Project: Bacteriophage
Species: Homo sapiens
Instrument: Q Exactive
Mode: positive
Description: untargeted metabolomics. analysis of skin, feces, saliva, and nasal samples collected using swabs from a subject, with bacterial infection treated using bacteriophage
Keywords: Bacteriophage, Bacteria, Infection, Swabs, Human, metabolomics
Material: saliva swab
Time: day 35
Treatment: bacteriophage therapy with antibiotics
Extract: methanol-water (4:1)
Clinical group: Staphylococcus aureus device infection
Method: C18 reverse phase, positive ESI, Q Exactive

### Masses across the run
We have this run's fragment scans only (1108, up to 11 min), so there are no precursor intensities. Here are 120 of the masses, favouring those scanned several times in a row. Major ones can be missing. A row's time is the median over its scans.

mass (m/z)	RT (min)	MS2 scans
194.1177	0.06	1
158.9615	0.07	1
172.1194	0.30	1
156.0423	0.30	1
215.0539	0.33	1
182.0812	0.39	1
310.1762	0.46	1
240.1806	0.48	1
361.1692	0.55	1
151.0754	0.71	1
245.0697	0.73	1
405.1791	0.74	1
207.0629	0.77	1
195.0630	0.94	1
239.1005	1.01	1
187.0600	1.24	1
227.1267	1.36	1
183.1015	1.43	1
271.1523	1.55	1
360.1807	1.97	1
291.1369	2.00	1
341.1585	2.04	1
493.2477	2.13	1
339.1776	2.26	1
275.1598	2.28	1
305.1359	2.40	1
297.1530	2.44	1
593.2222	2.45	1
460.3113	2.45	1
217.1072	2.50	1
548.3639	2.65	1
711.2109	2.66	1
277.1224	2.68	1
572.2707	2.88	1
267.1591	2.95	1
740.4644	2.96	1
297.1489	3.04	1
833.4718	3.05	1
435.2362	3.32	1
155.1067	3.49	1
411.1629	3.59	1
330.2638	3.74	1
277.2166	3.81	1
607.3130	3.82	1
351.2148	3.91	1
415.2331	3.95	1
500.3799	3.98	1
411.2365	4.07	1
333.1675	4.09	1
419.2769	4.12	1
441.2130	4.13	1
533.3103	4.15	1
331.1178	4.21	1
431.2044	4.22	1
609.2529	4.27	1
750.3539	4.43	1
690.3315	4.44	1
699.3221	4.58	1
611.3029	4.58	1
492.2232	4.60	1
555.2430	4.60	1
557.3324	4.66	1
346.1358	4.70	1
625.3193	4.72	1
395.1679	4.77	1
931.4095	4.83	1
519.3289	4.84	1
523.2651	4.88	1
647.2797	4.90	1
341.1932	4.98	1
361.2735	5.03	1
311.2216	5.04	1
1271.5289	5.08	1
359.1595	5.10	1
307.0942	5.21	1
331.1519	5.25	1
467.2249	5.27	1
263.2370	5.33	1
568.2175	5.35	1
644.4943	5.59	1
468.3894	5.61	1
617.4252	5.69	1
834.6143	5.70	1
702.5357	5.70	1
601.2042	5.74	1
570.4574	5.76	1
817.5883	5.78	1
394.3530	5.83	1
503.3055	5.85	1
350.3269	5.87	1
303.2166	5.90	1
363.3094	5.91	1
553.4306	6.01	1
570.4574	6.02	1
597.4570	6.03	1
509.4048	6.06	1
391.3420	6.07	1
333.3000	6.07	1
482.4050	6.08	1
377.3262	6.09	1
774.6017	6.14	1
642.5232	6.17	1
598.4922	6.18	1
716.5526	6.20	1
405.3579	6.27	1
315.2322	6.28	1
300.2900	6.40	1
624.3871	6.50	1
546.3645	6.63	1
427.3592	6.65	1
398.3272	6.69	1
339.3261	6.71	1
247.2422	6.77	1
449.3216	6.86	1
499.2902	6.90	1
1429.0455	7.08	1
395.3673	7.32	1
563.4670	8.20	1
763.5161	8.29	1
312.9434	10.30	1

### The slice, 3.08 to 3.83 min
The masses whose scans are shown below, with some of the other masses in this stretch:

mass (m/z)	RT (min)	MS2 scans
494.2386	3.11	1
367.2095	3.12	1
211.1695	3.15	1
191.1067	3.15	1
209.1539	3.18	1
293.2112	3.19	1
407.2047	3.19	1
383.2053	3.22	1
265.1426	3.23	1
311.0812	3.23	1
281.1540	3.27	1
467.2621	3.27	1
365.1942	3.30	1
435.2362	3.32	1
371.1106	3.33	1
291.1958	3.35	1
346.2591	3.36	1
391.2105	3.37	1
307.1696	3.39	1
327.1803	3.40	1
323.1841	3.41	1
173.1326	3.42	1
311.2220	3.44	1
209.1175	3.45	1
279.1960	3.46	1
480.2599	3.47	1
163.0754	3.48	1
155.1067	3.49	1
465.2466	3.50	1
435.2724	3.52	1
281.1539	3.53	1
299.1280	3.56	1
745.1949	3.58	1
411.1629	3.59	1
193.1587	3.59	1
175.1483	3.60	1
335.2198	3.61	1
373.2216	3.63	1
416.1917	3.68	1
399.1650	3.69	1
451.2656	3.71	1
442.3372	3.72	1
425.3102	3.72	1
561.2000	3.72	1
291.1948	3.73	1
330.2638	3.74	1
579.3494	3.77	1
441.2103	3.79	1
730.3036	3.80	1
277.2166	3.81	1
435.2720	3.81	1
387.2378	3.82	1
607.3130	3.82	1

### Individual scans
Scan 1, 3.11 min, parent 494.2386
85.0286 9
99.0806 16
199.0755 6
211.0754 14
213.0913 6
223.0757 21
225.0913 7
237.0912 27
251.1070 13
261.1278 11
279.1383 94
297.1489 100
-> Tentatively OCC1OC(OC2CCc3ccc(O)c(c3)-c3cc(ccc3O)CCC(O)C2)C(O)C(O)C1O or a related isomer (C25H32O9, [M+NH4]+). (p = 0.51).
Peaks: 85.0286 = C4H5O2+; 99.0806 = C6H11O+; 199.0755 = C13H11O2+; 211.0754 = C14H11O2+; 213.0913 = C14H13O2+; 223.0757 = C15H11O2+; 225.0913 = C15H13O2+; 237.0912 = C16H13O2+; 251.1070 = C17H15O2+; 261.1278 = C19H17O+; 297.1489 = C19H21O3+ loss of C6H15NO6
Ranked candidates for C25H32O9 [M+NH4]+: OCC1OC(OC2CCc3ccc(O)c(c3)-c3cc(ccc3O)CCC(O)C2)C(O)C(O)C1O (0.26); other (0.74)

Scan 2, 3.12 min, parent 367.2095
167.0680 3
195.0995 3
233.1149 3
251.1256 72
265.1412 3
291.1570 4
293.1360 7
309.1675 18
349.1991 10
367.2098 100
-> Ion C18H32NaO6+, likely [M+Na]+ of C18H32O6; structure open. (p = 0.88).
Peaks: 167.0680 = C7H12NaO3+; 195.0995 = C9H16NaO3+ loss of C9H16O3; 233.1149 = C12H18NaO3+ loss of C6H14O3; 251.1256 = C12H20NaO4+ loss of C6H12O2; 265.1412 = C13H22NaO4+ loss of C5H10O2; 291.1570 = C15H24NaO4+ loss of C3H8O2; 293.1360 = C14H22NaO5+ loss of C4H10O; 309.1675 = C15H26NaO5+ loss of C3H6O; 349.1991 = C18H30NaO5+ loss of H2O; 367.2098 = precursor

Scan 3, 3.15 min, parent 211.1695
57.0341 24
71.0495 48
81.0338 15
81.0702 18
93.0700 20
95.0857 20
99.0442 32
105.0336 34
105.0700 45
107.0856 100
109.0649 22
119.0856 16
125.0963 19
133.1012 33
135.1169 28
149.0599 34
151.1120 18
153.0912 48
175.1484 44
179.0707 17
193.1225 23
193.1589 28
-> Ion C13H23O2+, likely [M+H]+ of C13H22O2; structure open. (p = 0.90).
Peaks: 57.0341 = C3H5O+ loss of C10H18O; 71.0495 = C4H7O+ loss of C9H16O; 81.0338 = C5H5O+ loss of C8H18O; 81.0702 = C6H9+ loss of C7H14O2; 93.0700 = C7H9+ loss of C6H14O2; 95.0857 = C7H11+ loss of C6H12O2; 99.0442 = C5H7O2+ loss of C8H16; 105.0700 = C8H9+; 107.0856 = C8H11+ loss of C5H12O2; 109.0649 = C7H9O+ loss of C6H14O; 125.0963 = C8H13O+ loss of C5H10O; 133.1012 = C10H13+; 135.1169 = C10H15+ loss of C3H8O2; 151.1120 = C10H15O+ loss of C3H8O; 153.0912 = C9H13O2+ loss of C4H10; 175.1484 = C13H19+ loss of 2 H2O; 193.1589 = C13H21O+ loss of H2O
Ranked candidates for C13H22O2 [M+H]+: CC(=O)CCC=C(C)CCC(=O)C(C)C (in silico) (0.09); C=C1CCC(O)C(C)(C)C1CCC(C)=O (0.07); 4-(4-hydroxy-2,6,6-trimethylcyclohexen-1-yl)butan-2-one, CC(=O)CCC1=C(C)CC(O)CC1(C)C (0.04); other (0.80)

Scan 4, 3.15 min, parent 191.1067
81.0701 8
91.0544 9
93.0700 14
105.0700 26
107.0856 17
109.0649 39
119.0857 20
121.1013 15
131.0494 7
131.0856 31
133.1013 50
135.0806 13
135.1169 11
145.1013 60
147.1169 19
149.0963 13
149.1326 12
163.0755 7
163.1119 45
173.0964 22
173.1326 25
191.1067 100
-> Composition C12H15O2+; not identified further. (p = 1.00).
Peaks: 81.0701 = C6H9+ loss of C6H6O2; 91.0544 = C7H7+ loss of C5H8O2; 93.0700 = C7H9+ loss of C5H6O2; 105.0700 = C8H9+ loss of C4H6O2; 107.0856 = C8H11+ loss of C4H4O2; 109.0649 = C7H9O+ loss of C5H6O; 119.0857 = C9H11+ loss of C3H4O2; 121.1013 = C9H13+ loss of C3H2O2; 131.0494 = C9H7O+ loss of C3H8O; 131.0856 = C10H11+ loss of C2H4O2; 133.1013 = C10H13+ loss of C2H2O2; 135.0806 = C9H11O+ loss of C3H4O; 135.1169 = C10H15+ loss of C2O2; 145.1013 = C11H13+ loss of CH2O2; 147.1169 = C11H15+ loss of CO2; 149.0963 = C10H13O+ loss of C2H2O; 163.0755 = C10H11O2+ loss of C2H4; 163.1119 = C11H15O+ loss of CO; 173.0964 = C12H13O+ loss of H2O; 191.1067 = precursor

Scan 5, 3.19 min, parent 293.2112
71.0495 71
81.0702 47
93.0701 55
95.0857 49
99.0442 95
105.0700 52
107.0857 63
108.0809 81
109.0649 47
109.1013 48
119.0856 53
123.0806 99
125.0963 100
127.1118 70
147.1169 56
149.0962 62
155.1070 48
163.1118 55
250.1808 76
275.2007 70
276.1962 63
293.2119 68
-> Composition C18H29O3+; not identified further. (p = 0.92).
Peaks: 71.0495 = C4H7O+; 81.0702 = C6H9+; 93.0701 = C7H9+; 95.0857 = C7H11+ loss of C11H18O3; 99.0442 = C5H7O2+ loss of C13H22O; 105.0700 = C8H9+ loss of C10H20O3; 107.0857 = C8H11+ loss of C10H18O3; 109.0649 = C7H9O+ loss of C11H20O2; 109.1013 = C8H13+ loss of C10H16O3; 119.0856 = C9H11+ loss of C9H18O3; 123.0806 = C8H11O+ loss of C10H18O2; 125.0963 = C8H13O+ loss of C10H16O2; 127.1118 = C8H15O+ loss of C10H14O2; 147.1169 = C11H15+ loss of C7H14O3; 149.0962 = C10H13O+ loss of C8H16O2; 155.1070 = C9H15O2+ loss of C9H14O; 163.1118 = C11H15O+ loss of C7H14O2; 275.2007 = C18H27O2+ loss of H2O; 293.2119 = precursor

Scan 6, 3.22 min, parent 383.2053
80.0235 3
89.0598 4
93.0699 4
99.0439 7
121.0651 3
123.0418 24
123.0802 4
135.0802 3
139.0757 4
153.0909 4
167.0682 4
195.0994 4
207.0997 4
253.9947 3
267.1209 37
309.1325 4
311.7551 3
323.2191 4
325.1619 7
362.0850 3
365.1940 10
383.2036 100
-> Ion C18H32NaO7+, likely [M+Na]+ of C18H32O7; structure open. This scan alone may not settle the call. (p = 0.71).
Peaks: 89.0598 = C4H9O2+; 93.0699 = C7H9+; 99.0439 = C5H7O2+; 121.0651 = C8H9O+; 123.0418 = C5H8NaO2+; 123.0802 = C8H11O+; 135.0802 = C9H11O+; 139.0757 = C8H11O2+; 153.0909 = C9H13O2+; 167.0682 = C7H12NaO3+; 195.0994 = C9H16NaO3+ loss of C9H16O4; 207.0997 = C10H16NaO3+ loss of C8H16O4; 267.1209 = C12H20NaO5+ loss of C6H12O2; 325.1619 = C15H26NaO6+ loss of C3H6O; 365.1940 = C18H30NaO6+ loss of H2O; 383.2036 = precursor

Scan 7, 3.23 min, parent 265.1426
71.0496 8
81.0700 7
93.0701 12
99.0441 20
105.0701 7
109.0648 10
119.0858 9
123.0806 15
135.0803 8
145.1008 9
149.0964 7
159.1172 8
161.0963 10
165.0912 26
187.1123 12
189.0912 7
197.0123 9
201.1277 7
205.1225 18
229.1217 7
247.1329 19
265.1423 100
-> Composition C15H21O4+; not identified further. (p = 1.00).
Peaks: 71.0496 = C4H7O+ loss of C11H14O3; 81.0700 = C6H9+ loss of C9H12O4; 93.0701 = C7H9+ loss of C8H12O4; 99.0441 = C5H7O2+ loss of C10H14O2; 105.0701 = C8H9+ loss of C7H12O4; 109.0648 = C7H9O+ loss of C8H12O3; 119.0858 = C9H11+ loss of C6H10O4; 123.0806 = C8H11O+ loss of C7H10O3; 135.0803 = C9H11O+ loss of C6H10O3; 145.1008 = C11H13+ loss of C4H8O4; 149.0964 = C10H13O+ loss of C5H8O3; 159.1172 = C12H15+ loss of C3H6O4; 161.0963 = C11H13O+ loss of C4H8O3; 165.0912 = C10H13O2+ loss of C5H8O2; 187.1123 = C13H15O+ loss of C2H6O3; 189.0912 = C12H13O2+ loss of C3H8O2; 201.1277 = C14H17O+ loss of CH2O2 + H2O; 205.1225 = C13H17O2+ loss of C2H4O2; 229.1217 = C15H17O2+ loss of 2 H2O; 247.1329 = C15H19O3+ loss of H2O; 265.1423 = precursor

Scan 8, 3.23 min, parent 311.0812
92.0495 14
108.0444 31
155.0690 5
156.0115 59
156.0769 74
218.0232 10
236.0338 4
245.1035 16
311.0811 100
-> Neutral formula C12H14N4O4S ([M+H]+); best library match Sulfadimethoxine, SMILES COc1cc(NS(=O)(=O)c2ccc(N)cc2)nc(OC)n1. Could also be Sulfadoxine (COc1ncnc(NS(=O)(=O)c2ccc(N)cc2)c1OC). Belongs to Benzenoids / Benzene and substituted derivatives.
Peaks: 92.0495 = C6H6N+; 108.0444 = C6H6NO+; 156.0115 = C6H6NO2S+ loss of C6H9N3O2; 156.0769 = C6H10N3O2+ loss of C6H5NO2S; 218.0232 = C6H8N3O4S+ loss of C6H7N; 245.1035 = C12H13N4O2+ loss of H2O2S; 311.0811 = precursor

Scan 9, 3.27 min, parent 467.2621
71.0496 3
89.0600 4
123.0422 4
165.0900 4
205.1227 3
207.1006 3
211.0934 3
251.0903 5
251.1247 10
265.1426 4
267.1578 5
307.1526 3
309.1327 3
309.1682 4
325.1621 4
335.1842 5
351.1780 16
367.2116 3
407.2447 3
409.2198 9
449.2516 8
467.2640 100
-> Ion C23H40NaO8+, likely [M+Na]+ of C23H40O8; structure open. (p = 0.85).
Peaks: 71.0496 = C4H7O+; 89.0600 = C4H9O2+; 123.0422 = C5H8NaO2+; 205.1227 = C13H17O2+; 211.0934 = C9H16NaO4+; 251.1247 = C12H20NaO4+; 267.1578 = C13H24NaO4+; 307.1526 = C15H24NaO5+ loss of C8H16O3; 309.1682 = C15H26NaO5+ loss of C8H14O3; 325.1621 = C15H26NaO6+ loss of C8H14O2; 335.1842 = C17H28NaO5+ loss of C6H12O3; 351.1780 = C17H28NaO6+ loss of C6H12O2; 367.2116 = C20H31O6+; 407.2447 = C23H35O6+; 409.2198 = C20H34NaO7+ loss of C3H6O; 449.2516 = C23H38NaO7+ loss of H2O; 467.2640 = precursor

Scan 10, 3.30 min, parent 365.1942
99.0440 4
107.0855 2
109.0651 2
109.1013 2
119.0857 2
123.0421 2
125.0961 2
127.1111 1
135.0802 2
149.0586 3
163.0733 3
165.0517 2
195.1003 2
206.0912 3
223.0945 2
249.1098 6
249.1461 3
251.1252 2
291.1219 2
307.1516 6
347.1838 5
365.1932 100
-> Neutral losses: H2O to 347.1838. By mass alone: 135.0802 C9H11O+, 125.0961 C8H13O+, 119.0857 C9H11+, 109.1013 C8H13+, 109.0651 C7H9O+, 107.0855 C8H11+, 99.0440 C5H7O2+.

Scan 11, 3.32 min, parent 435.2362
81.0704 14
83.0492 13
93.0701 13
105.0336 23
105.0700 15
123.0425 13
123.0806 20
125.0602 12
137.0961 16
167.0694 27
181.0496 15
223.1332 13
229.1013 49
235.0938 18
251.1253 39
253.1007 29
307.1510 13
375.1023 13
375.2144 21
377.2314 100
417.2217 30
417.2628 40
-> Neutral losses: C2H4O2 to 375.2144. By mass alone: 137.0961 C9H13O+, 125.0602 C7H9O2+, 123.0806 C8H11O+, 105.0700 C8H9+, 93.0701 C7H9+, 83.0492 C5H7O+, 81.0704 C6H9+.

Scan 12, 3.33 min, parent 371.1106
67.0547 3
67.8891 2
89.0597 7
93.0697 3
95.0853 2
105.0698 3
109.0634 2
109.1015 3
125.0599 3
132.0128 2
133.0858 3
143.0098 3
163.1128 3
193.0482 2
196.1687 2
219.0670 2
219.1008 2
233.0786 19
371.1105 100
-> Tentative composition C18H20NaO7+. (p = 0.54).
Peaks: 67.0547 = C5H7+; 89.0597 = C4H9O2+; 93.0697 = C7H9+; 95.0853 = C7H11+; 105.0698 = C8H9+; 109.0634 = C5H10NaO+; 109.1015 = C8H13+; 125.0599 = C7H9O2+; 133.0858 = C6H13O3+; 143.0098 = C7H4NaO2+; 163.1128 = C11H15O+; 193.0482 = C8H10NaO4+ loss of C10H10O3; 219.1008 = C13H15O3+ loss of C5H5NaO4; 233.0786 = C11H14NaO4+ loss of C7H6O3; 371.1105 = precursor

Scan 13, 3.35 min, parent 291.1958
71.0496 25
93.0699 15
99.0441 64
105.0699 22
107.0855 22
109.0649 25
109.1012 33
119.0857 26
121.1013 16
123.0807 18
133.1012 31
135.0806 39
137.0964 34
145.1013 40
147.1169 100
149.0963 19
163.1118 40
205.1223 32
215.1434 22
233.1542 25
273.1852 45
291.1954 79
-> Composition C18H27O3+; not identified further. (p = 1.00).
Peaks: 71.0496 = C4H7O+; 93.0699 = C7H9+ loss of C11H18O3; 99.0441 = C5H7O2+ loss of C13H20O; 105.0699 = C8H9+ loss of C10H18O3; 107.0855 = C8H11+ loss of C10H16O3; 109.0649 = C7H9O+ loss of C11H18O2; 109.1012 = C8H13+ loss of C10H14O3; 119.0857 = C9H11+ loss of C9H16O3; 121.1013 = C9H13+ loss of C9H14O3; 123.0807 = C8H11O+ loss of C10H16O2; 133.1012 = C10H13+ loss of C8H14O3; 135.0806 = C9H11O+ loss of C9H16O2; 137.0964 = C9H13O+ loss of C9H14O2; 145.1013 = C11H13+ loss of C7H14O3; 147.1169 = C11H15+ loss of C7H12O3; 149.0963 = C10H13O+ loss of C8H14O2; 163.1118 = C11H15O+ loss of C7H12O2; 205.1223 = C13H17O2+ loss of C5H10O; 215.1434 = C15H19O+ loss of C3H8O2; 233.1542 = C15H21O2+ loss of C3H6O; 273.1852 = C18H25O2+ loss of H2O; 291.1954 = precursor

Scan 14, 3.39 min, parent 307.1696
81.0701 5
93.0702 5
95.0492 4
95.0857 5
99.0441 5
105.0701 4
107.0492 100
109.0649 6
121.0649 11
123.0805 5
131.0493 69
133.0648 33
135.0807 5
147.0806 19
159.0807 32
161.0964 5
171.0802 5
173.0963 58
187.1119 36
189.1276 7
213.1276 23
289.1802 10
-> Composition C21H23O2+; not identified further. (p = 0.98).
Peaks: 81.0701 = C6H9+; 93.0702 = C7H9+; 95.0492 = C6H7O+; 95.0857 = C7H11+; 99.0441 = C5H7O2+; 105.0701 = C8H9+; 107.0492 = C7H7O+; 109.0649 = C7H9O+ loss of C14H14O; 121.0649 = C8H9O+ loss of C13H14O; 123.0805 = C8H11O+ loss of C13H12O; 131.0493 = C9H7O+ loss of C12H16O; 133.0648 = C9H9O+ loss of C12H14O; 135.0807 = C9H11O+ loss of C12H12O; 147.0806 = C10H11O+ loss of C11H12O; 159.0807 = C11H11O+ loss of C10H12O; 161.0964 = C11H13O+ loss of C10H10O; 171.0802 = C12H11O+ loss of C9H12O; 173.0963 = C12H13O+ loss of C9H10O; 187.1119 = C13H15O+ loss of C8H8O; 189.1276 = C13H17O+ loss of C8H6O; 213.1276 = C15H17O+ loss of C6H6O

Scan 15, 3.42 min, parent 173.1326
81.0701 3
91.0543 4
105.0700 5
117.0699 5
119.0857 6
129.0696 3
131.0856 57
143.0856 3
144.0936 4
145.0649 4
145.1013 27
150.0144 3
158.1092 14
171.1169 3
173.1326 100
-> Composition C13H17+; not identified further. May be an in-source fragment. (p = 1.00).
Peaks: 81.0701 = C6H9+ loss of C7H8; 91.0543 = C7H7+ loss of C6H10; 105.0700 = C8H9+ loss of C5H8; 117.0699 = C9H9+ loss of C4H8; 119.0857 = C9H11+ loss of C4H6; 129.0696 = C10H9+ loss of C3H8; 131.0856 = C10H11+ loss of C3H6; 143.0856 = C11H11+ loss of C2H6; 145.1013 = C11H13+ loss of C2H4; 158.1092 = C12H14+•; 173.1326 = precursor

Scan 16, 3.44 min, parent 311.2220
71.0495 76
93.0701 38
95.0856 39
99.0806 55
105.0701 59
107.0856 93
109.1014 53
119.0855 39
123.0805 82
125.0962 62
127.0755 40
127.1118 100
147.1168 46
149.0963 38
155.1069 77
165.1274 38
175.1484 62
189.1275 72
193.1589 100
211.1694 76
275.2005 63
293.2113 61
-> Composition C18H31O4+; not identified further. (p = 1.00).
Peaks: 71.0495 = C4H7O+; 93.0701 = C7H9+; 95.0856 = C7H11+; 99.0806 = C6H11O+; 105.0701 = C8H9+; 107.0856 = C8H11+; 109.1014 = C8H13+; 119.0855 = C9H11+ loss of C9H20O4; 123.0805 = C8H11O+ loss of C10H20O3; 125.0962 = C8H13O+ loss of C10H18O3; 127.0755 = C7H11O2+ loss of C11H20O2; 127.1118 = C8H15O+ loss of C10H16O3; 147.1168 = C11H15+ loss of C7H16O4; 149.0963 = C10H13O+ loss of C8H18O3; 155.1069 = C9H15O2+ loss of C9H16O2; 165.1274 = C11H17O+ loss of C7H14O3; 175.1484 = C13H19+ loss of C5H12O4; 193.1589 = C13H21O+ loss of C5H10O3; 211.1694 = C13H23O2+ loss of C5H8O2; 275.2005 = C18H27O2+ loss of 2 H2O; 293.2113 = C18H29O3+ loss of H2O

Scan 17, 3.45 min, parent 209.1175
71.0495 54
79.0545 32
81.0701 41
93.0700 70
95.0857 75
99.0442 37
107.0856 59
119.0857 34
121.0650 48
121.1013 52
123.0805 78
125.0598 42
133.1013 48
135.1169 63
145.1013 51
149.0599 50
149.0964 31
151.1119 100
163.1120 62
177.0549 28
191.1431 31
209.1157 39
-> Composition C12H17O3+; not identified further. (p = 0.99).
Peaks: 71.0495 = C4H7O+ loss of C8H10O2; 79.0545 = C6H7+ loss of C6H10O3; 81.0701 = C6H9+ loss of C6H8O3; 93.0700 = C7H9+ loss of C5H8O3; 95.0857 = C7H11+ loss of C5H6O3; 99.0442 = C5H7O2+ loss of C7H10O; 107.0856 = C8H11+ loss of C4H6O3; 119.0857 = C9H11+ loss of C3H6O3; 121.0650 = C8H9O+ loss of C4H8O2; 121.1013 = C9H13+ loss of C3H4O3; 123.0805 = C8H11O+ loss of C4H6O2; 125.0598 = C7H9O2+ loss of C5H8O; 133.1013 = C10H13+ loss of C2H4O3; 135.1169 = C10H15+ loss of C2H2O3; 145.1013 = C11H13+ loss of CH2O2 + H2O; 149.0599 = C9H9O2+ loss of C3H8O; 149.0964 = C10H13O+ loss of C2H4O2; 151.1119 = C10H15O+ loss of C2H2O2; 163.1120 = C11H15O+ loss of CH2O2; 209.1157 = precursor

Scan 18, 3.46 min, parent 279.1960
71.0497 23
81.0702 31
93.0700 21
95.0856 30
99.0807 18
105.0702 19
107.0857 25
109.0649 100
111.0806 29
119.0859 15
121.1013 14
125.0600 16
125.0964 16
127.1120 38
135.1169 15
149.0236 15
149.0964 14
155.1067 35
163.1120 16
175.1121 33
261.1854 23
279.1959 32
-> Composition C17H27O3+; not identified further. (p = 0.99).
Peaks: 71.0497 = C4H7O+; 81.0702 = C6H9+ loss of C11H18O3; 93.0700 = C7H9+ loss of C10H18O3; 95.0856 = C7H11+ loss of C10H16O3; 99.0807 = C6H11O+ loss of C11H16O2; 105.0702 = C8H9+ loss of C9H18O3; 107.0857 = C8H11+ loss of C9H16O3; 109.0649 = C7H9O+ loss of C10H18O2; 111.0806 = C7H11O+ loss of C10H16O2; 119.0859 = C9H11+ loss of C8H16O3; 121.1013 = C9H13+ loss of C8H14O3; 125.0600 = C7H9O2+ loss of C10H18O; 125.0964 = C8H13O+ loss of C9H14O2; 127.1120 = C8H15O+ loss of C9H12O2; 135.1169 = C10H15+ loss of C7H12O3; 149.0964 = C10H13O+ loss of C7H14O2; 155.1067 = C9H15O2+ loss of C8H12O; 163.1120 = C11H15O+ loss of C6H12O2; 175.1121 = C12H15O+ loss of C5H12O2; 261.1854 = C17H25O2+ loss of H2O; 279.1959 = precursor

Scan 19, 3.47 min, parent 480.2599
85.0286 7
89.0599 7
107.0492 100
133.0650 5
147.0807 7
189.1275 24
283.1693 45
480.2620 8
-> Putatively 2-[1,7-bis(4-hydroxyphenyl)heptan-3-yloxy]-6-(hydroxymethyl)oxane-3,4,5-triol (C25H34O8, [M+NH4]+): OCC1OC(OC(CCCCc2ccc(O)cc2)CCc2ccc(O)cc2)C(O)C(O)C1O Stereochemistry is not determined.
Peaks: 85.0286 = C4H5O2+; 107.0492 = C7H7O+; 133.0650 = C9H9O+; 147.0807 = C10H11O+; 189.1275 = C13H17O+; 283.1693 = C19H23O2+ loss of C6H15NO6; 480.2620 = precursor

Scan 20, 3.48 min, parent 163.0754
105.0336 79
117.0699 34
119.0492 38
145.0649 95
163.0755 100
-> Composition C10H11O2+; not identified further. (p = 1.00).
Peaks: 105.0336 = C7H5O+ loss of C3H6O; 117.0699 = C9H9+ loss of CH2O2; 119.0492 = C8H7O+ loss of C2H4O; 145.0649 = C10H9O+ loss of H2O; 163.0755 = precursor

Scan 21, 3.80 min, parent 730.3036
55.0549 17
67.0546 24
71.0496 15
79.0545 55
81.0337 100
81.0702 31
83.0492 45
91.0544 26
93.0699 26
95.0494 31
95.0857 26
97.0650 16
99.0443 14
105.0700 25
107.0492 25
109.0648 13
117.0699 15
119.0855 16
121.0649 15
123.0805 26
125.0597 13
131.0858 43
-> By mass alone: 131.0858 C10H11+, 125.0597 C7H9O2+, 123.0805 C8H11O+, 121.0649 C8H9O+, 119.0855 C9H11+, 117.0699 C9H9+, 109.0648 C7H9O+, 107.0492 C7H7O+, 105.0700 C8H9+, 99.0443 C5H7O2+, 97.0650 C6H9O+, 95.0857 C7H11+, 95.0494 C6H7O+, 93.0699 C7H9+, 91.0544 C7H7+, 83.0492 C5H7O+, 81.0702 C6H9+, 81.0337 C5H5O+, 79.0545 C6H7+, 71.0496 C4H7O+, 67.0546 C5H7+. Possible markers: 91.0544 (benzyl or tropylium). Candidate ion formulas, none certain: C30H53NO17P+, score 0.20.

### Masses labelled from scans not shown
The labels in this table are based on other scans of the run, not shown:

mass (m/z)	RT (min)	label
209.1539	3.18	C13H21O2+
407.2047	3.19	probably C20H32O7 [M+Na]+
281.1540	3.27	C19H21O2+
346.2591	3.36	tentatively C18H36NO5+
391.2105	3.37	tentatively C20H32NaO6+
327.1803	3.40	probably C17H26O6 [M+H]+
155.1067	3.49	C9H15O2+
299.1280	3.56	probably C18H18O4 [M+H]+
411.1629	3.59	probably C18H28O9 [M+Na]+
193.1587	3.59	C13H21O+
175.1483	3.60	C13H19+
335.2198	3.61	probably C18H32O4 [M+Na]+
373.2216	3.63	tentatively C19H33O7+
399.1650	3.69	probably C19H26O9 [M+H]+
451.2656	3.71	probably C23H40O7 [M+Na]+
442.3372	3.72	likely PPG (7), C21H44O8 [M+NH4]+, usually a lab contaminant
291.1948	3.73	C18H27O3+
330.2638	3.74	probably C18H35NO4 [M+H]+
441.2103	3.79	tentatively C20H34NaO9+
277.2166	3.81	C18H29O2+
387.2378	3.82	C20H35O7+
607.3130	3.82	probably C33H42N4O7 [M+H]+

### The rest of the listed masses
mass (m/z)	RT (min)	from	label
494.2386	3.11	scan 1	tentatively OCC1OC(OC2CCc3ccc(O)c(c3)-c3cc(ccc3O)CCC(O)C2)C(O)C(O)C1O or an isomer, C25H32O9 [M+NH4]+
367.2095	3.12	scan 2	probably C18H32O6 [M+Na]+
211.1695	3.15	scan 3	probably C13H22O2 [M+H]+
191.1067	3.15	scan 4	C12H15O2+
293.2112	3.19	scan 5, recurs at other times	C18H29O3+ (perhaps background, or a peak's tail)
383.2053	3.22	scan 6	probably C18H32O7 [M+Na]+
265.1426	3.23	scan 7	C15H21O4+
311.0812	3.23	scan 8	putatively Sulfadimethoxine or an isomer, C12H14N4O4S [M+H]+, often an added standard
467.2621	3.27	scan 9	probably C23H40O8 [M+Na]+
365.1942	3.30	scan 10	unassigned
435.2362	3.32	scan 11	unassigned
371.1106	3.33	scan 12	tentatively C18H20NaO7+
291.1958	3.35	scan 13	C18H27O3+
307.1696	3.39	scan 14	C21H23O2+
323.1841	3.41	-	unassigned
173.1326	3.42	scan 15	C13H17+
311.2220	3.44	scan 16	C18H31O4+
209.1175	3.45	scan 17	C12H17O3+
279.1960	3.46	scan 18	C17H27O3+
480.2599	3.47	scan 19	putatively 2-[1,7-bis(4-hydroxyphenyl)heptan-3-yloxy]-6-(hydroxymethyl)oxane-3,4,5-triol or an isomer, C25H34O8 [M+NH4]+
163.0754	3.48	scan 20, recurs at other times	C10H11O2+ (perhaps background, or a peak's tail)
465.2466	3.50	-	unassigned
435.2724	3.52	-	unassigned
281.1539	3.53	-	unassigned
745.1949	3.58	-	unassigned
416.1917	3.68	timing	probably [M+NH4]+ of the molecule that gives 399.1650 (C19H26O9)
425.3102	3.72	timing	probably [M+H]+ of the molecule that gives 442.3372 (likely PPG (7)), usually a lab contaminant
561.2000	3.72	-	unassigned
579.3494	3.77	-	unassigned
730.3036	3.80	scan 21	unassigned
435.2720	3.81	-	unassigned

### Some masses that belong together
- At 3.69 min, 2 masses probably come from one molecule, C19H26O9: 399.1650 [M+H]+ and 416.1917 [M+NH4]+.
- At 3.72 min, 2 masses probably come from one molecule, likely PPG (7) (C21H44O8), usually a lab contaminant: 442.3372 [M+NH4]+ and 425.3102 [M+H]+.